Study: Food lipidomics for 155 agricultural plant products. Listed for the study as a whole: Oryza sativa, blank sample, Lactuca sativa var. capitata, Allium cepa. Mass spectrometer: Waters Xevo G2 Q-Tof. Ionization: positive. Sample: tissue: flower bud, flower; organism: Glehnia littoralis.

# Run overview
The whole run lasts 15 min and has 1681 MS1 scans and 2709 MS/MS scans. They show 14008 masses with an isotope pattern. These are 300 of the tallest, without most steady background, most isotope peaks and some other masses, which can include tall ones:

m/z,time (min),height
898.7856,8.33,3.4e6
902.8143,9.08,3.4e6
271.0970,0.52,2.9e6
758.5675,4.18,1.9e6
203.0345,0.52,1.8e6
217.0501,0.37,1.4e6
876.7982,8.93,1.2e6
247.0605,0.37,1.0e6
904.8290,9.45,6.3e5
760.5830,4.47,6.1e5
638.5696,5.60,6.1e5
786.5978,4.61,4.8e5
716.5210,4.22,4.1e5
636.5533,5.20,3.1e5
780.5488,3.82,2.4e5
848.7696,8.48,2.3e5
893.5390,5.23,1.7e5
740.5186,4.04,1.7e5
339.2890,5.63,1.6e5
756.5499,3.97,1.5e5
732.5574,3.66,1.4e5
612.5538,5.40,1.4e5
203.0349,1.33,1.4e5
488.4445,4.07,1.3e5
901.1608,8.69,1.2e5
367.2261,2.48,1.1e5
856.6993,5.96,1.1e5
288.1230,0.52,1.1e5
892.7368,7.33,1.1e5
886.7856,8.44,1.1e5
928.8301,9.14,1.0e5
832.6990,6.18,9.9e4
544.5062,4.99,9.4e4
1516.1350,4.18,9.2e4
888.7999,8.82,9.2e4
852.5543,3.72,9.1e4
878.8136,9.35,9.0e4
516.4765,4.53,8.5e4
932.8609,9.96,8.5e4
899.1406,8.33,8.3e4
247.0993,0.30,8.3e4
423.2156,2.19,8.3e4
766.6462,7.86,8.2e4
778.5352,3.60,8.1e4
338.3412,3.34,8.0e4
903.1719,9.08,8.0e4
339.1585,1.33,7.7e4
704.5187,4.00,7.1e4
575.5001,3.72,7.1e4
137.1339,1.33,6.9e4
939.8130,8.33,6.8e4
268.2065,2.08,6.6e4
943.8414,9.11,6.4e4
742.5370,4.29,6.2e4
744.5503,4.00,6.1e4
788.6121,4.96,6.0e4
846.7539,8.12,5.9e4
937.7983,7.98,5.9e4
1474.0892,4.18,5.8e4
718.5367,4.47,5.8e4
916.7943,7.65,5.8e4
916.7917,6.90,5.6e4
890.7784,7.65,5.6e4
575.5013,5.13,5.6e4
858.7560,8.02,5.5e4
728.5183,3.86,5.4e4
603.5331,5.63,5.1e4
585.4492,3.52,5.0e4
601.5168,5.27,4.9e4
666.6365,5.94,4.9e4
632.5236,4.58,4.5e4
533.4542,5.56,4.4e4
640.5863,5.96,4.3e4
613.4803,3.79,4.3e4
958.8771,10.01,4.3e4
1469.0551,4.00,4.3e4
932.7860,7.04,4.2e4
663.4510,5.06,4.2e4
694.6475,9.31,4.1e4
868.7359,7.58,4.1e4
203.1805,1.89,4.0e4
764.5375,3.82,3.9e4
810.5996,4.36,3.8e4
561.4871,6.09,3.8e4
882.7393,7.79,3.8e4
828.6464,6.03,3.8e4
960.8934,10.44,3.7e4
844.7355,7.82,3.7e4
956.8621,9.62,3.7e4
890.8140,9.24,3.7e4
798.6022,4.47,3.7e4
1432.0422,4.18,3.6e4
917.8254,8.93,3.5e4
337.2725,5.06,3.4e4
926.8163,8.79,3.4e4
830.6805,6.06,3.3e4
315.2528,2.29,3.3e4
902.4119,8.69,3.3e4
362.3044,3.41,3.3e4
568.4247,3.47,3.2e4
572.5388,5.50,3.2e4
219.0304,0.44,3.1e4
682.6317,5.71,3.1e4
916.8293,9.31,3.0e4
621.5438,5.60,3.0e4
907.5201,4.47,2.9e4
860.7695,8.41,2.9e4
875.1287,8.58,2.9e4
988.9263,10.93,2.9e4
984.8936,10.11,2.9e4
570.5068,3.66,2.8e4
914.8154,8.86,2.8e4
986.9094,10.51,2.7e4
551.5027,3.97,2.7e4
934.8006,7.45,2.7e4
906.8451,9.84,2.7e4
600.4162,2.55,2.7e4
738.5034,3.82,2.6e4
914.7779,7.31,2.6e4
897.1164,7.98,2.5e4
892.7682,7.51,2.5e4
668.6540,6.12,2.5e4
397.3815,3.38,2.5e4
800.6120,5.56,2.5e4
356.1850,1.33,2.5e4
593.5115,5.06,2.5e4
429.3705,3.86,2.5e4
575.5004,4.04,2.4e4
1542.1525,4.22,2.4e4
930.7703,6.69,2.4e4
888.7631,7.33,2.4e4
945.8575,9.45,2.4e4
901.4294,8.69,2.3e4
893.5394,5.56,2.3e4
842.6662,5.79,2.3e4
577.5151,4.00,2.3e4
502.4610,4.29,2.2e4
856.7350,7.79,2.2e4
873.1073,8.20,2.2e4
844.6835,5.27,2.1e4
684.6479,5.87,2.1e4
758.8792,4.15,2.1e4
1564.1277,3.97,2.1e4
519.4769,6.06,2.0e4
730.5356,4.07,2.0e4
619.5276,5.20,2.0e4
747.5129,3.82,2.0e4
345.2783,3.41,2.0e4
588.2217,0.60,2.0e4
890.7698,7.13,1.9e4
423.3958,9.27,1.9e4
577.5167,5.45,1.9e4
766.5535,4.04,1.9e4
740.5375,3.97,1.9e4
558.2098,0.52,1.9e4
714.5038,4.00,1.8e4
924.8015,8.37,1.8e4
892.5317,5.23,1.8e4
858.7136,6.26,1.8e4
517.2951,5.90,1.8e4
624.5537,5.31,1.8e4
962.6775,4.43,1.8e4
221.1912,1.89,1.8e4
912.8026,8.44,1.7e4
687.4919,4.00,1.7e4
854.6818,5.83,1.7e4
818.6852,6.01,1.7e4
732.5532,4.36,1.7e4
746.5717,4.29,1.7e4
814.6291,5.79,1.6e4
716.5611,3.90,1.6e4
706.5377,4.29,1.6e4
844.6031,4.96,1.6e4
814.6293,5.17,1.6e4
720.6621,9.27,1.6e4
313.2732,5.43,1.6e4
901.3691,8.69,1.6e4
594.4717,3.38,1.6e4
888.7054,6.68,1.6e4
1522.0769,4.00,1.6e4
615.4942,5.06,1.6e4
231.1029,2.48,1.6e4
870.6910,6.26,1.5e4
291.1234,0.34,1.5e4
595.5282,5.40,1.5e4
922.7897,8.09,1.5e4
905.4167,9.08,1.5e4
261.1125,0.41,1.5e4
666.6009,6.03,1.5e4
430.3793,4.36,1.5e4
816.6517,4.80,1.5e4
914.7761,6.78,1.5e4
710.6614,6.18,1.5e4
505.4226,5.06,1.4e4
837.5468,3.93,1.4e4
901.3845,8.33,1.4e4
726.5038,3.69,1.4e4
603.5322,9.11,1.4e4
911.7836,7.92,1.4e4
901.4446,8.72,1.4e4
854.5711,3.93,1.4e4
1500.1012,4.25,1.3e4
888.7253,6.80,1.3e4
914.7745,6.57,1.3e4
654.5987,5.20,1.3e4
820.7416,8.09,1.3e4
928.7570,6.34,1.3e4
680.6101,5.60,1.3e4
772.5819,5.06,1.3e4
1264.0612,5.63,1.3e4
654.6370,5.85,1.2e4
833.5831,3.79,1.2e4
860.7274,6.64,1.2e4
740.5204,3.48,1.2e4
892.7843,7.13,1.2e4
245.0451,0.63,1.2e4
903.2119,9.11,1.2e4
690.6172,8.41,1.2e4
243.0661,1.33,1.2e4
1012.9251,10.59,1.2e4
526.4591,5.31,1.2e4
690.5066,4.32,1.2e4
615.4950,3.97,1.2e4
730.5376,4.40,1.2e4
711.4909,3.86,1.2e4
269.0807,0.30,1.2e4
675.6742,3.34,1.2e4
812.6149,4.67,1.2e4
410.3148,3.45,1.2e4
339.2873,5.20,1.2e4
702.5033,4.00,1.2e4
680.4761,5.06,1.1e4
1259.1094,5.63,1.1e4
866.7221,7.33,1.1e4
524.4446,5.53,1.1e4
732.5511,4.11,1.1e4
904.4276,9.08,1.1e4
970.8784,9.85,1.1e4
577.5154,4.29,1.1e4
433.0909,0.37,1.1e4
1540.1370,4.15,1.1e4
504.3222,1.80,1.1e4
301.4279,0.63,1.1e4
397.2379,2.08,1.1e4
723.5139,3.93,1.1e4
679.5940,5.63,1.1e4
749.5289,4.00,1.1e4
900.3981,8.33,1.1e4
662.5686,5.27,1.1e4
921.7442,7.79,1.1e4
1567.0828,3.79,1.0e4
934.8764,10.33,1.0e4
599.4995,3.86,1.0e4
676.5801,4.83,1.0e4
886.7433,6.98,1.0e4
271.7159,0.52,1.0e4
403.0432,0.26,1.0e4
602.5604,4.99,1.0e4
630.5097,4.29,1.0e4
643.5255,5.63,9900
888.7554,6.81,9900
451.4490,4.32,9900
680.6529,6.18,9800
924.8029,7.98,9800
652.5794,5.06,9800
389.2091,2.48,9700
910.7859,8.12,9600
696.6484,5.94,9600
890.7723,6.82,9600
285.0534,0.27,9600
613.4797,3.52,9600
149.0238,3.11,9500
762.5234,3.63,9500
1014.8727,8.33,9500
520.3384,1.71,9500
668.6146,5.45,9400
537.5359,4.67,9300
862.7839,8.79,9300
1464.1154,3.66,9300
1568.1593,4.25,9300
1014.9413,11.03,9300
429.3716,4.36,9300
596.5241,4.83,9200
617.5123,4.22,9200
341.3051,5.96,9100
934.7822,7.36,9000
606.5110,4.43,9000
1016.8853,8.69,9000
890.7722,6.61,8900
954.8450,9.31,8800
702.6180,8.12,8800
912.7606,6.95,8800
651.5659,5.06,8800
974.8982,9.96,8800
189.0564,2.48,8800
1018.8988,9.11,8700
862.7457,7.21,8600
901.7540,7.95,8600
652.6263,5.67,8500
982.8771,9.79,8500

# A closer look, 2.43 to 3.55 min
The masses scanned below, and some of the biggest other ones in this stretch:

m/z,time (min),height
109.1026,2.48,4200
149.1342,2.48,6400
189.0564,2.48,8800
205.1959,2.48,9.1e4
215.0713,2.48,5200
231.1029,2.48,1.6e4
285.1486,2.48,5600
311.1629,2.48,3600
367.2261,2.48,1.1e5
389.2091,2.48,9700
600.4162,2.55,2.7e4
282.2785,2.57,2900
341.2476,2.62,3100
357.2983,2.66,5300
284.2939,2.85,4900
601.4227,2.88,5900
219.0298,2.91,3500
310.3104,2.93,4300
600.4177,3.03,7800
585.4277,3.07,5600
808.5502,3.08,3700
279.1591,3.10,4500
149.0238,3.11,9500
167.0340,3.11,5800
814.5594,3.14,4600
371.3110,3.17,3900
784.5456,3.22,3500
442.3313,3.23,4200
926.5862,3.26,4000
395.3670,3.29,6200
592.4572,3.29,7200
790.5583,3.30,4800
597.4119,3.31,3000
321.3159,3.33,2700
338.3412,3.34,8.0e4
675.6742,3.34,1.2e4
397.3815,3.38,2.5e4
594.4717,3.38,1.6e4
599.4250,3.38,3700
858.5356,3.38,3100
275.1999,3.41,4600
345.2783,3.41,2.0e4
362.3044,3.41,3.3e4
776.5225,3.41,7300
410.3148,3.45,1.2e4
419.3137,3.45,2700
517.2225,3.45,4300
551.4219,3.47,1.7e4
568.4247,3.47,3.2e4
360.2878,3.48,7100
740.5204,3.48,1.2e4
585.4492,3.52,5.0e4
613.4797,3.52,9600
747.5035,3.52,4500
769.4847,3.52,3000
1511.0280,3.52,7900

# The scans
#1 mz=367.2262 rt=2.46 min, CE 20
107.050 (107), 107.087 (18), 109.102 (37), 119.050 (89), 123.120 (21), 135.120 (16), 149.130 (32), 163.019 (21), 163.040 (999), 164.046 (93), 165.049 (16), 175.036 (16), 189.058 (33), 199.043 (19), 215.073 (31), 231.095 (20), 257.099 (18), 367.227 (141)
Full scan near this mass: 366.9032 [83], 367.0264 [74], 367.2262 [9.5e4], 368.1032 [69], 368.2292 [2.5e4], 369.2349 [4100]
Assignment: Formula C24H30O3, ion [M+H]+. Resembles Umbelliprenin (C(C=C(C)CCC=C(C)CCC=C(C)C)Oc1ccc2ccc(=O)oc2c1) but not peak for peak; possibly an isomer.

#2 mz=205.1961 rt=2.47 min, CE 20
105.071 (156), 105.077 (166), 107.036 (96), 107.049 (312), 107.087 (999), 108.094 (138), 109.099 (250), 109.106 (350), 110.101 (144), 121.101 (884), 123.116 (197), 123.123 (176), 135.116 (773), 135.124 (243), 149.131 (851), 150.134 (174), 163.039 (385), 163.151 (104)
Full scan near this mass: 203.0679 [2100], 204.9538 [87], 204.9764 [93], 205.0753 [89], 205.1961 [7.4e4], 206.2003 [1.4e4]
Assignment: Mass differences fit C3H6 to 163.151. Tentative composition C15H25+. A better scan would help confirm this.

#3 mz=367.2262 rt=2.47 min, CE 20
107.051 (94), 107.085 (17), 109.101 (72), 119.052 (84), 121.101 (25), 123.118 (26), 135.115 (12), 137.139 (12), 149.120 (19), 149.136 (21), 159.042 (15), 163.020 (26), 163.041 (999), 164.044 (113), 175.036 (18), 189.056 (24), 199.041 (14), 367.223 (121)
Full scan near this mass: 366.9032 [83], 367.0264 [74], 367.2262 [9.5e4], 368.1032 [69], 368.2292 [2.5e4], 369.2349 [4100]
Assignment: Assigned product ions: 163.041 C9H7O3+, 109.101 C8H13+. [M+H]+ of C24H30O3; a weak lead is Umbelliprenin, CC(C)=CCCC(C)=CCCC(C)=CCOc1ccc2ccc(=O)oc2c1 or something close to it.
Ranked candidates for C24H30O3 [M+H]+:
  30% Umbelliprenin, CC(C)=CCCC(C)=CCCC(C)=CCOc1ccc2ccc(=O)oc2c1
  5% C=CC(C)(CCC=C(C)CCC=C(C)C)Oc1ccc2ccc(=O)oc2c1
  4% 6-farnesyloxycoumarin, CC(C)=CCCC(C)=CCCC(C)=CCOc1ccc2oc(=O)ccc2c1
  61% none of these

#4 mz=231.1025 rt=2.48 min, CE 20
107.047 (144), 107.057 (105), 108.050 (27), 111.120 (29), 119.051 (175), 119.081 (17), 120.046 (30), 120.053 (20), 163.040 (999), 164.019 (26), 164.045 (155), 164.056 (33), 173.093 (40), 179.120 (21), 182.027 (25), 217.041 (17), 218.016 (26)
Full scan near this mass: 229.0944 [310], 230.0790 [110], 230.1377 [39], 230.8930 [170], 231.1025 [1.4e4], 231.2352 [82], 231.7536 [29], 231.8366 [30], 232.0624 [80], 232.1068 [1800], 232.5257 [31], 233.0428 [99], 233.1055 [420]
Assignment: Mass differences fit C5H8 to 163.040. [M+H]+ of C14H14O3; a weak lead is 7-Prenyloxycoumarin, CC(C)=CCOc1ccc2ccc(=O)oc2c1 or something close to it.
Ranked candidates for C14H14O3 [M+H]+:
  10% 7-Prenyloxycoumarin, CC(C)=CCOc1ccc2ccc(=O)oc2c1
  90% none of these

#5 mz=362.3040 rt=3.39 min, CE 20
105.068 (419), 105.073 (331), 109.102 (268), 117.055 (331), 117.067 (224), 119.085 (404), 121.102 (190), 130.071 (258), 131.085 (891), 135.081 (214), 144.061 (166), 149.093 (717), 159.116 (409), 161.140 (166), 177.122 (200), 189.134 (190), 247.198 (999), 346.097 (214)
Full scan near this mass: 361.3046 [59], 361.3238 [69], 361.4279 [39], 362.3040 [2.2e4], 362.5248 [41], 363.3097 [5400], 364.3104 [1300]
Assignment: Tentative composition C23H40NO2+. Some main peaks are unassigned, so the spectrum may be mixed.

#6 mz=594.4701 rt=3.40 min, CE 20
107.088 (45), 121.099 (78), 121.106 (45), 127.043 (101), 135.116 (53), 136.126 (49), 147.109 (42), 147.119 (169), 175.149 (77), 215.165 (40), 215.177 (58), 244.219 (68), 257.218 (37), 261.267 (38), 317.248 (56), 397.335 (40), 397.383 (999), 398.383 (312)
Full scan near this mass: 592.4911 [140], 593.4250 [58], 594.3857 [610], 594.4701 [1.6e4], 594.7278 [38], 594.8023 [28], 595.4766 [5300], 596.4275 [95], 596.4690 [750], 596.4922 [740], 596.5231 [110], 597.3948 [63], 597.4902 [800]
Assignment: Composition C35H64NO6+; not identified further.

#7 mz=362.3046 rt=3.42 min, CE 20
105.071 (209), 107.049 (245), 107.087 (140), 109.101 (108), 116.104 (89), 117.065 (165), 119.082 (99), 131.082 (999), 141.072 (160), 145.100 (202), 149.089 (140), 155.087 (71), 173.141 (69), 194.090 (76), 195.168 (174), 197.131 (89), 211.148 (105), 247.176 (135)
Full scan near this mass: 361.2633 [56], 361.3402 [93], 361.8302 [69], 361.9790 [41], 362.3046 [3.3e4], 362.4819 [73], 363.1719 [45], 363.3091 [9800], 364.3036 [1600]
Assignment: Fragment formulas: 109.101 C8H13+, 107.087 C8H11+, 107.049 C7H7O+, 105.071 C8H9+. Tentative composition C23H40NO2+. Some main peaks are unassigned, so the spectrum may be mixed.

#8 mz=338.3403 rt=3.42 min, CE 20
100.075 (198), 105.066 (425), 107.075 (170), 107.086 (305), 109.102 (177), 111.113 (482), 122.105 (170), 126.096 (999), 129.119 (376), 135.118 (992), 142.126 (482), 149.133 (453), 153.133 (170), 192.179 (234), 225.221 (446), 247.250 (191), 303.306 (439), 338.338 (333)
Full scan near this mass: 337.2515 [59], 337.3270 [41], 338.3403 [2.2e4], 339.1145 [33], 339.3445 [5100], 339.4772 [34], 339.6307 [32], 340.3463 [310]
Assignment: Mass differences fit H2O + NH3 to 303.306. Tentative composition C22H44NO+. A better scan would help confirm this. Some main peaks are unassigned, so the spectrum may be mixed.

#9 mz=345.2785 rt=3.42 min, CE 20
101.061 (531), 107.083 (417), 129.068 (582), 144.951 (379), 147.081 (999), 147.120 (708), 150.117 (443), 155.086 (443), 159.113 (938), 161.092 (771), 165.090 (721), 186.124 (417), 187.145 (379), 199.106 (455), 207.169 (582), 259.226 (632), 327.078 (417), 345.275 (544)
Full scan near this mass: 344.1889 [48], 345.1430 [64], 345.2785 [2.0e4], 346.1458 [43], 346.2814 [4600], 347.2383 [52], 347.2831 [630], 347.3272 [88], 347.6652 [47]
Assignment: No annotation.

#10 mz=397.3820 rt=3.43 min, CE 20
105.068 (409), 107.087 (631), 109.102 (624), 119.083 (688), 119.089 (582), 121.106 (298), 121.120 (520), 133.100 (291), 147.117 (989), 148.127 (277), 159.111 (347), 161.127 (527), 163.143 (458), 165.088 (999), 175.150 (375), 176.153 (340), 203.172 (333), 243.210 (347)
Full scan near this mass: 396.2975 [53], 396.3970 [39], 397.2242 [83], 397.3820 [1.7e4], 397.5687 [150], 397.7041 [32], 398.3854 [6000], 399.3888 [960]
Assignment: Elutes with scan 6, which has this ion among its fragments, so it may be a piece broken off in the ion source. Going by this scan only: Small ions: 109.102 C8H13+, 107.087 C8H11+.

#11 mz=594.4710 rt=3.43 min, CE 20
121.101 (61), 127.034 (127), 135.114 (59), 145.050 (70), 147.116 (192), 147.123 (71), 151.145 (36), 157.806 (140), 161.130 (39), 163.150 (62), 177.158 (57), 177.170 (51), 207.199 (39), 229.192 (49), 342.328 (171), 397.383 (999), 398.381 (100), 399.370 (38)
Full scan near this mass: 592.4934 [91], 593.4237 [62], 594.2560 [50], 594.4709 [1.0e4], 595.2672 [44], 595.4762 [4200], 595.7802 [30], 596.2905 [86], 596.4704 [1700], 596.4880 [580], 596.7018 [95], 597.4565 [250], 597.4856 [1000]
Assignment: Fragment formulas: 398.381 C28H48N+, 397.383 C29H49+, 163.150 C12H19+, 145.050 C6H9O4+. C35H64NO6+; most likely C35H60O6 as [M+NH4]+. No structure assigned.

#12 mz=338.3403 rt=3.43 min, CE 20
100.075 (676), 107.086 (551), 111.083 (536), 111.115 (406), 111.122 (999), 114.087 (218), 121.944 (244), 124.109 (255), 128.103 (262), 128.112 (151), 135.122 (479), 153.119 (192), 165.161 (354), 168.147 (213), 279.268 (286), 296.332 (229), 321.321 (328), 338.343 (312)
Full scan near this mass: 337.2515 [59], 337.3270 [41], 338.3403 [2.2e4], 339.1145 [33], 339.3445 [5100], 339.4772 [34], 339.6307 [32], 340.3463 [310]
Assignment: Mass differences fit C2H2O to 296.332, C3H9N to 279.268. Tentative composition C22H44NO+. A better scan would help confirm this. Some main peaks are unassigned, so the spectrum may be mixed.

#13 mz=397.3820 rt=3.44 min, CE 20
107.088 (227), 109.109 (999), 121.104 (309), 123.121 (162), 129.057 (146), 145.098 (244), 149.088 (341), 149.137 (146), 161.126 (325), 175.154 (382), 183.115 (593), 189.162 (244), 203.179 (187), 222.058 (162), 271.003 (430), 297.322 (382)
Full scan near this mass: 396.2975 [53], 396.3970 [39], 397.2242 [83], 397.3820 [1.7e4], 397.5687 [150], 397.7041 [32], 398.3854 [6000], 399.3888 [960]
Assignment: Appears at about the same time as scan 11, whose fragments include this mass, so it may be a piece broken off in the ion source. Without that clue: Tentative composition C29H49+. Possibly formed in the source. Some main peaks are unassigned, so the spectrum may be mixed.

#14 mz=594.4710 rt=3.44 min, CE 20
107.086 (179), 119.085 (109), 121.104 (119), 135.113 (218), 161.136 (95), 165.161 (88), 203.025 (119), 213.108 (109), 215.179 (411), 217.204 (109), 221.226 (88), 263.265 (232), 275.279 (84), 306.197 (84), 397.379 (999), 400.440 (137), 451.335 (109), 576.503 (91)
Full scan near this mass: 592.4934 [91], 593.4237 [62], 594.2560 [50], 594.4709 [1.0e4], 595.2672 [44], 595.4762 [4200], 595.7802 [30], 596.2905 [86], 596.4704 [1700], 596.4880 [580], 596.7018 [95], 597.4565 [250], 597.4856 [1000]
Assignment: Composition C35H64NO6+; not identified further. A better scan would help confirm this.

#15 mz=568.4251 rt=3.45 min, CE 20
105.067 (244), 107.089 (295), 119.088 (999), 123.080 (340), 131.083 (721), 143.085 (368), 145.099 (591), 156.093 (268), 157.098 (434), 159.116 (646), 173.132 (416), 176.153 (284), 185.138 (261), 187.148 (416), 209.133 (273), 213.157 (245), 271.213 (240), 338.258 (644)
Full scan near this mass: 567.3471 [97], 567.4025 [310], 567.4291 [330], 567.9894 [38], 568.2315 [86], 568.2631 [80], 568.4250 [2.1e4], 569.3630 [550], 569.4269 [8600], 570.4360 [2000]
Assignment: Tentative composition C40H55O2+. The selected precursor is its M+1 isotope peak.

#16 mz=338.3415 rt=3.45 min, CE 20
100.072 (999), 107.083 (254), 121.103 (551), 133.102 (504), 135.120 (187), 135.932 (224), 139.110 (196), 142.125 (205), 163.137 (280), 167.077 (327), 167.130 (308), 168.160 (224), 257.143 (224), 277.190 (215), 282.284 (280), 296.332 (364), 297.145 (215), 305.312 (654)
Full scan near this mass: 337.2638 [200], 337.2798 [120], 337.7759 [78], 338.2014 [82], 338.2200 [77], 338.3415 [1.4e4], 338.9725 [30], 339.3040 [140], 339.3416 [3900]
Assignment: Mass differences fit C2H2O to 296.332. Tentative composition C22H44NO+. A better scan would help confirm this. Some main peaks are unassigned, so the spectrum may be mixed.

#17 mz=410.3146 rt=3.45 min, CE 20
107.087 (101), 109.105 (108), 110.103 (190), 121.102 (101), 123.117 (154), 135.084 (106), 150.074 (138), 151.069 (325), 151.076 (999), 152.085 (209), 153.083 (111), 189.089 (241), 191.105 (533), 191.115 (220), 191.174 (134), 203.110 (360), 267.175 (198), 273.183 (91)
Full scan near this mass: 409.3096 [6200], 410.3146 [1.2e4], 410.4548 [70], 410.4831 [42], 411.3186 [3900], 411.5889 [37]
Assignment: Small ions: 121.102 C9H13+, 107.087 C8H11+.

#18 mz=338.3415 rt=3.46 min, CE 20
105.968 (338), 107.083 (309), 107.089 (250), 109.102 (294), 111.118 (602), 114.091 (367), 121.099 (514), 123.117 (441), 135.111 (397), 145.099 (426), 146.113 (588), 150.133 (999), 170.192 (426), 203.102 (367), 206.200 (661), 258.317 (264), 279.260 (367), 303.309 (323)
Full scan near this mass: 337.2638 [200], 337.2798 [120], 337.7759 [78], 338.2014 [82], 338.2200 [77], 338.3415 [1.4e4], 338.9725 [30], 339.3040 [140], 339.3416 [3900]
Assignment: Mass differences fit H2O + NH3 to 303.309. Tentative composition C22H44NO+. A better scan would help confirm this. Some main peaks are unassigned, so the spectrum may be mixed.

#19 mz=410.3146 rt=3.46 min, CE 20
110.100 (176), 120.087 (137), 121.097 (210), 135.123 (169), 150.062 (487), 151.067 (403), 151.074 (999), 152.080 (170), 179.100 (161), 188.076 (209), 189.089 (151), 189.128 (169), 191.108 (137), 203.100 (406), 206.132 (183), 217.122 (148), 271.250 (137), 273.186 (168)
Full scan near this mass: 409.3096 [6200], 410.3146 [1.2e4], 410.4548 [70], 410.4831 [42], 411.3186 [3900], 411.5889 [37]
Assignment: Unassigned.

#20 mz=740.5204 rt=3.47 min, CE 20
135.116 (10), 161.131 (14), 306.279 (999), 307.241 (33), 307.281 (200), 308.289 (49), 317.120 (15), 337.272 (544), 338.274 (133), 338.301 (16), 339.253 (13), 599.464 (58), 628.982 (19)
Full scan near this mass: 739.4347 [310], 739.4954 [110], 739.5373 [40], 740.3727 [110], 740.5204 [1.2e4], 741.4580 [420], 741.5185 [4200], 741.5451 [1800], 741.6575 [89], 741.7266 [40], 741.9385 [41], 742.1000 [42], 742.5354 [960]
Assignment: Likely LNAPE 18:2/N-18:2, CCCCCC=CCC=CCCCCCCCC(=O)NCCOP(=O)(O)OCC(O)COC(=O)CCCCCCCC=CCC=CCCCCC or a close isomer (C41H74NO8P, [M+H]+).

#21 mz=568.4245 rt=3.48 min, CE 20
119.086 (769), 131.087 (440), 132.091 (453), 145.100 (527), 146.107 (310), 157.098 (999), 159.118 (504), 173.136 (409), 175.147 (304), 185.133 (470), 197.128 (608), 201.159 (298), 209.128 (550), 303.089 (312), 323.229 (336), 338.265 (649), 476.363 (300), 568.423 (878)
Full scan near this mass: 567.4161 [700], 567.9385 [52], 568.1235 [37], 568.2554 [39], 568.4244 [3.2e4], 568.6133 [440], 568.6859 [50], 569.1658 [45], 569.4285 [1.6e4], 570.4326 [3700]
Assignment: Tentative composition C40H55O2+. The selected precursor is its M+1 isotope peak.

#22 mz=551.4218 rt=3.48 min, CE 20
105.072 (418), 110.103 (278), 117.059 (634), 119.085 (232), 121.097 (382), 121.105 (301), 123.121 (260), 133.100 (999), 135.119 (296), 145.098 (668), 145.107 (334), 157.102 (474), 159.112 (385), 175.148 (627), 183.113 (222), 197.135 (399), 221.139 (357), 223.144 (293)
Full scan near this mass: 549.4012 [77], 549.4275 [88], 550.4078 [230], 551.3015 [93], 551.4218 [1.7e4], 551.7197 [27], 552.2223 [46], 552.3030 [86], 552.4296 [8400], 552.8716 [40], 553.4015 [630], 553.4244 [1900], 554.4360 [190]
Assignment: Tentative composition C40H55O+. Some main peaks are unassigned, so the spectrum may be mixed.

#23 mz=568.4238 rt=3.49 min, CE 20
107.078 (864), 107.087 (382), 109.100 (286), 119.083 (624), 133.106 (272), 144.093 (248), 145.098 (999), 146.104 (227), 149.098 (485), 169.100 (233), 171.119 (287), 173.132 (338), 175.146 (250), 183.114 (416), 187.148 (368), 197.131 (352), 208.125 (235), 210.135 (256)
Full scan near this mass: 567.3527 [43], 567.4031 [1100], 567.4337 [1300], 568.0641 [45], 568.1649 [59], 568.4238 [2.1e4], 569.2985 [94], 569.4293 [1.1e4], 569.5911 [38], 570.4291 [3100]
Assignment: Tentative composition C40H55O2+. The selected precursor is its M+1 isotope peak.

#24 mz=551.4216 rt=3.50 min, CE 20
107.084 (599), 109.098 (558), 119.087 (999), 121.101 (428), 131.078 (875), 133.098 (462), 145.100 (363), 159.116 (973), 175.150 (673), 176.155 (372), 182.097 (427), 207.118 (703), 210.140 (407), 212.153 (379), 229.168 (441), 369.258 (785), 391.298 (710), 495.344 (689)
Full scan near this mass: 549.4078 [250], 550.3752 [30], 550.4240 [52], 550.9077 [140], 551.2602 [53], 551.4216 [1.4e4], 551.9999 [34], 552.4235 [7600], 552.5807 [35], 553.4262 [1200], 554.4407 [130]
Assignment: Tentative composition C40H55O+. A better scan would help confirm this. Some main peaks are unassigned, so the spectrum may be mixed.

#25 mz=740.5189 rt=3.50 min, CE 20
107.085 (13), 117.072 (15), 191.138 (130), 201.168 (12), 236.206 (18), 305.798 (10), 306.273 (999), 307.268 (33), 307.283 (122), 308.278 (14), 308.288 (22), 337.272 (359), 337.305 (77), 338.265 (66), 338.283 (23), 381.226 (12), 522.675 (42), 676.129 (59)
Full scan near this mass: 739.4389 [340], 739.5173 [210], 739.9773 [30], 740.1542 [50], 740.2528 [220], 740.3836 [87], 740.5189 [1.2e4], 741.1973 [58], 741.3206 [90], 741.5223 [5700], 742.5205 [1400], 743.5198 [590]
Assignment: Composition C41H75NO8P+; not identified further. A better scan would help confirm this.

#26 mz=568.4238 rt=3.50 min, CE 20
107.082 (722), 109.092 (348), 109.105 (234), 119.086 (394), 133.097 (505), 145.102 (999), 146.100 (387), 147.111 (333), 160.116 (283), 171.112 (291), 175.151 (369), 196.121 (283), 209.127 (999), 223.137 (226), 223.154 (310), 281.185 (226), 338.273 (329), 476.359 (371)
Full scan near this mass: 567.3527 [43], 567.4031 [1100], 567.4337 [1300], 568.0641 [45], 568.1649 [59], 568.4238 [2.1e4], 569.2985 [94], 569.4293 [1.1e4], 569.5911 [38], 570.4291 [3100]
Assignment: Small ions: 145.102 C11H13+, 133.097 C5H13N2O2+, 119.086 C9H11+.

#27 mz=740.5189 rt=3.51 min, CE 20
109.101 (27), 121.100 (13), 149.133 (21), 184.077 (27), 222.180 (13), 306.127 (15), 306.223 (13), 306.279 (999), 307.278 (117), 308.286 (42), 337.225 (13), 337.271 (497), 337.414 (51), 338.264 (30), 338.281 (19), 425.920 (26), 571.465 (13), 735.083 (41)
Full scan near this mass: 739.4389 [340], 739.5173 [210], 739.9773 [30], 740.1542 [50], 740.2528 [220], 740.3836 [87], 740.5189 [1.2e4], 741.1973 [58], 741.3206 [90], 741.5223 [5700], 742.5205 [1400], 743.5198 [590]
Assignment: Likely LNAPE 18:2/N-18:2, CCCCCC=CCC=CCCCCCCCC(=O)NCCOP(=O)(O)OCC(O)COC(=O)CCCCCCCC=CCC=CCCCCC or a close isomer (C41H74NO8P, [M+H]+).

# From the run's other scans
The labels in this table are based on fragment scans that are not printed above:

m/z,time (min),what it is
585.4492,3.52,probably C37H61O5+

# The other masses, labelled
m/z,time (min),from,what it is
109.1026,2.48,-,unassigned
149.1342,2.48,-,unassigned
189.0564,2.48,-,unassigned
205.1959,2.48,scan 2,tentatively C15H25+
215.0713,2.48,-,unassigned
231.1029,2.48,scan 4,"tentatively 7-Prenyloxycoumarin or an isomer, C14H14O3 [M+H]+"
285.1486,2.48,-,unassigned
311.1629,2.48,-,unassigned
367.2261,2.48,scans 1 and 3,"tentatively Umbelliprenin or an isomer, C24H30O3 [M+H]+"
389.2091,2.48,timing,probably [M+Na]+ of the molecule that gives 367.2261 (tentatively Umbelliprenin or an isomer)
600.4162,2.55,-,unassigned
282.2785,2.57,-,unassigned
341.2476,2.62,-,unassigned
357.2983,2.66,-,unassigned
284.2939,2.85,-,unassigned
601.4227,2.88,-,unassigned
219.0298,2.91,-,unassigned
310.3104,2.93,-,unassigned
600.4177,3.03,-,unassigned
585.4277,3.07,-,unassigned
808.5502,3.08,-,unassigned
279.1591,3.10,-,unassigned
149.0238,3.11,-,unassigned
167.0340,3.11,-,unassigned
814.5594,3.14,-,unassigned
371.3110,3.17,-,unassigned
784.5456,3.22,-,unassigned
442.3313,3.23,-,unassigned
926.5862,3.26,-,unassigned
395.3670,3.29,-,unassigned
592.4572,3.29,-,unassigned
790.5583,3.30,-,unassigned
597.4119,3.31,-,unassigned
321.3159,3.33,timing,probably [M+H-NH3]+ of the molecule that gives 338.3412 (tentatively C22H43NO)
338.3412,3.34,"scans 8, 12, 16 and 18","tentatively C22H44NO+ (the spectrum may be mixed), which with 675.6742 and 321.3159 fits [M+H]+ of C22H43NO"
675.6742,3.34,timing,probably [2M+H]+ of the molecule that gives 338.3412 (tentatively C22H43NO)
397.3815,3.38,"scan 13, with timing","C29H49+, probably an in-source fragment of the molecule that gives 594.4717 (C35H60O6)"
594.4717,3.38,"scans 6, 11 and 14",probably C35H60O6 [M+NH4]+
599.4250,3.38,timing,probably [M+Na]+ of the molecule that gives 594.4717 (C35H60O6)
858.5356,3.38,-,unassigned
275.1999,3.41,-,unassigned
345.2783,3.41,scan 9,unassigned
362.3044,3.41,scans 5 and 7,tentatively C23H40NO2+ (the spectrum may be mixed)
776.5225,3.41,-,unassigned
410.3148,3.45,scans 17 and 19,unassigned
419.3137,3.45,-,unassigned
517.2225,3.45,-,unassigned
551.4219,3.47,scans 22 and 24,tentatively C40H55O+ (the spectrum may be mixed)
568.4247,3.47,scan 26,unassigned
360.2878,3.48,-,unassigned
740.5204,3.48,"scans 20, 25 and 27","likely LNAPE 18:2/N-18:2 or an isomer, C41H74NO8P [M+H]+"
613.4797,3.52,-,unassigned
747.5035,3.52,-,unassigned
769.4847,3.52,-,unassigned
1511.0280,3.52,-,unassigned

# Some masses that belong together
- At 2.48 min, 2 masses probably come from one molecule, tentatively Umbelliprenin or an isomer (C24H30O3): 367.2261 [M+H]+ and 389.2091 [M+Na]+.
- At 3.34 min, 3 masses probably come from one molecule, C22H43NO: 338.3412 [M+H]+, 675.6742 [2M+H]+ and 321.3159 [M+H-NH3]+.
- At 3.38 min, 3 masses probably come from one molecule, C35H60O6: 594.4717 [M+NH4]+, 599.4250 [M+Na]+ and 397.3815 fragment.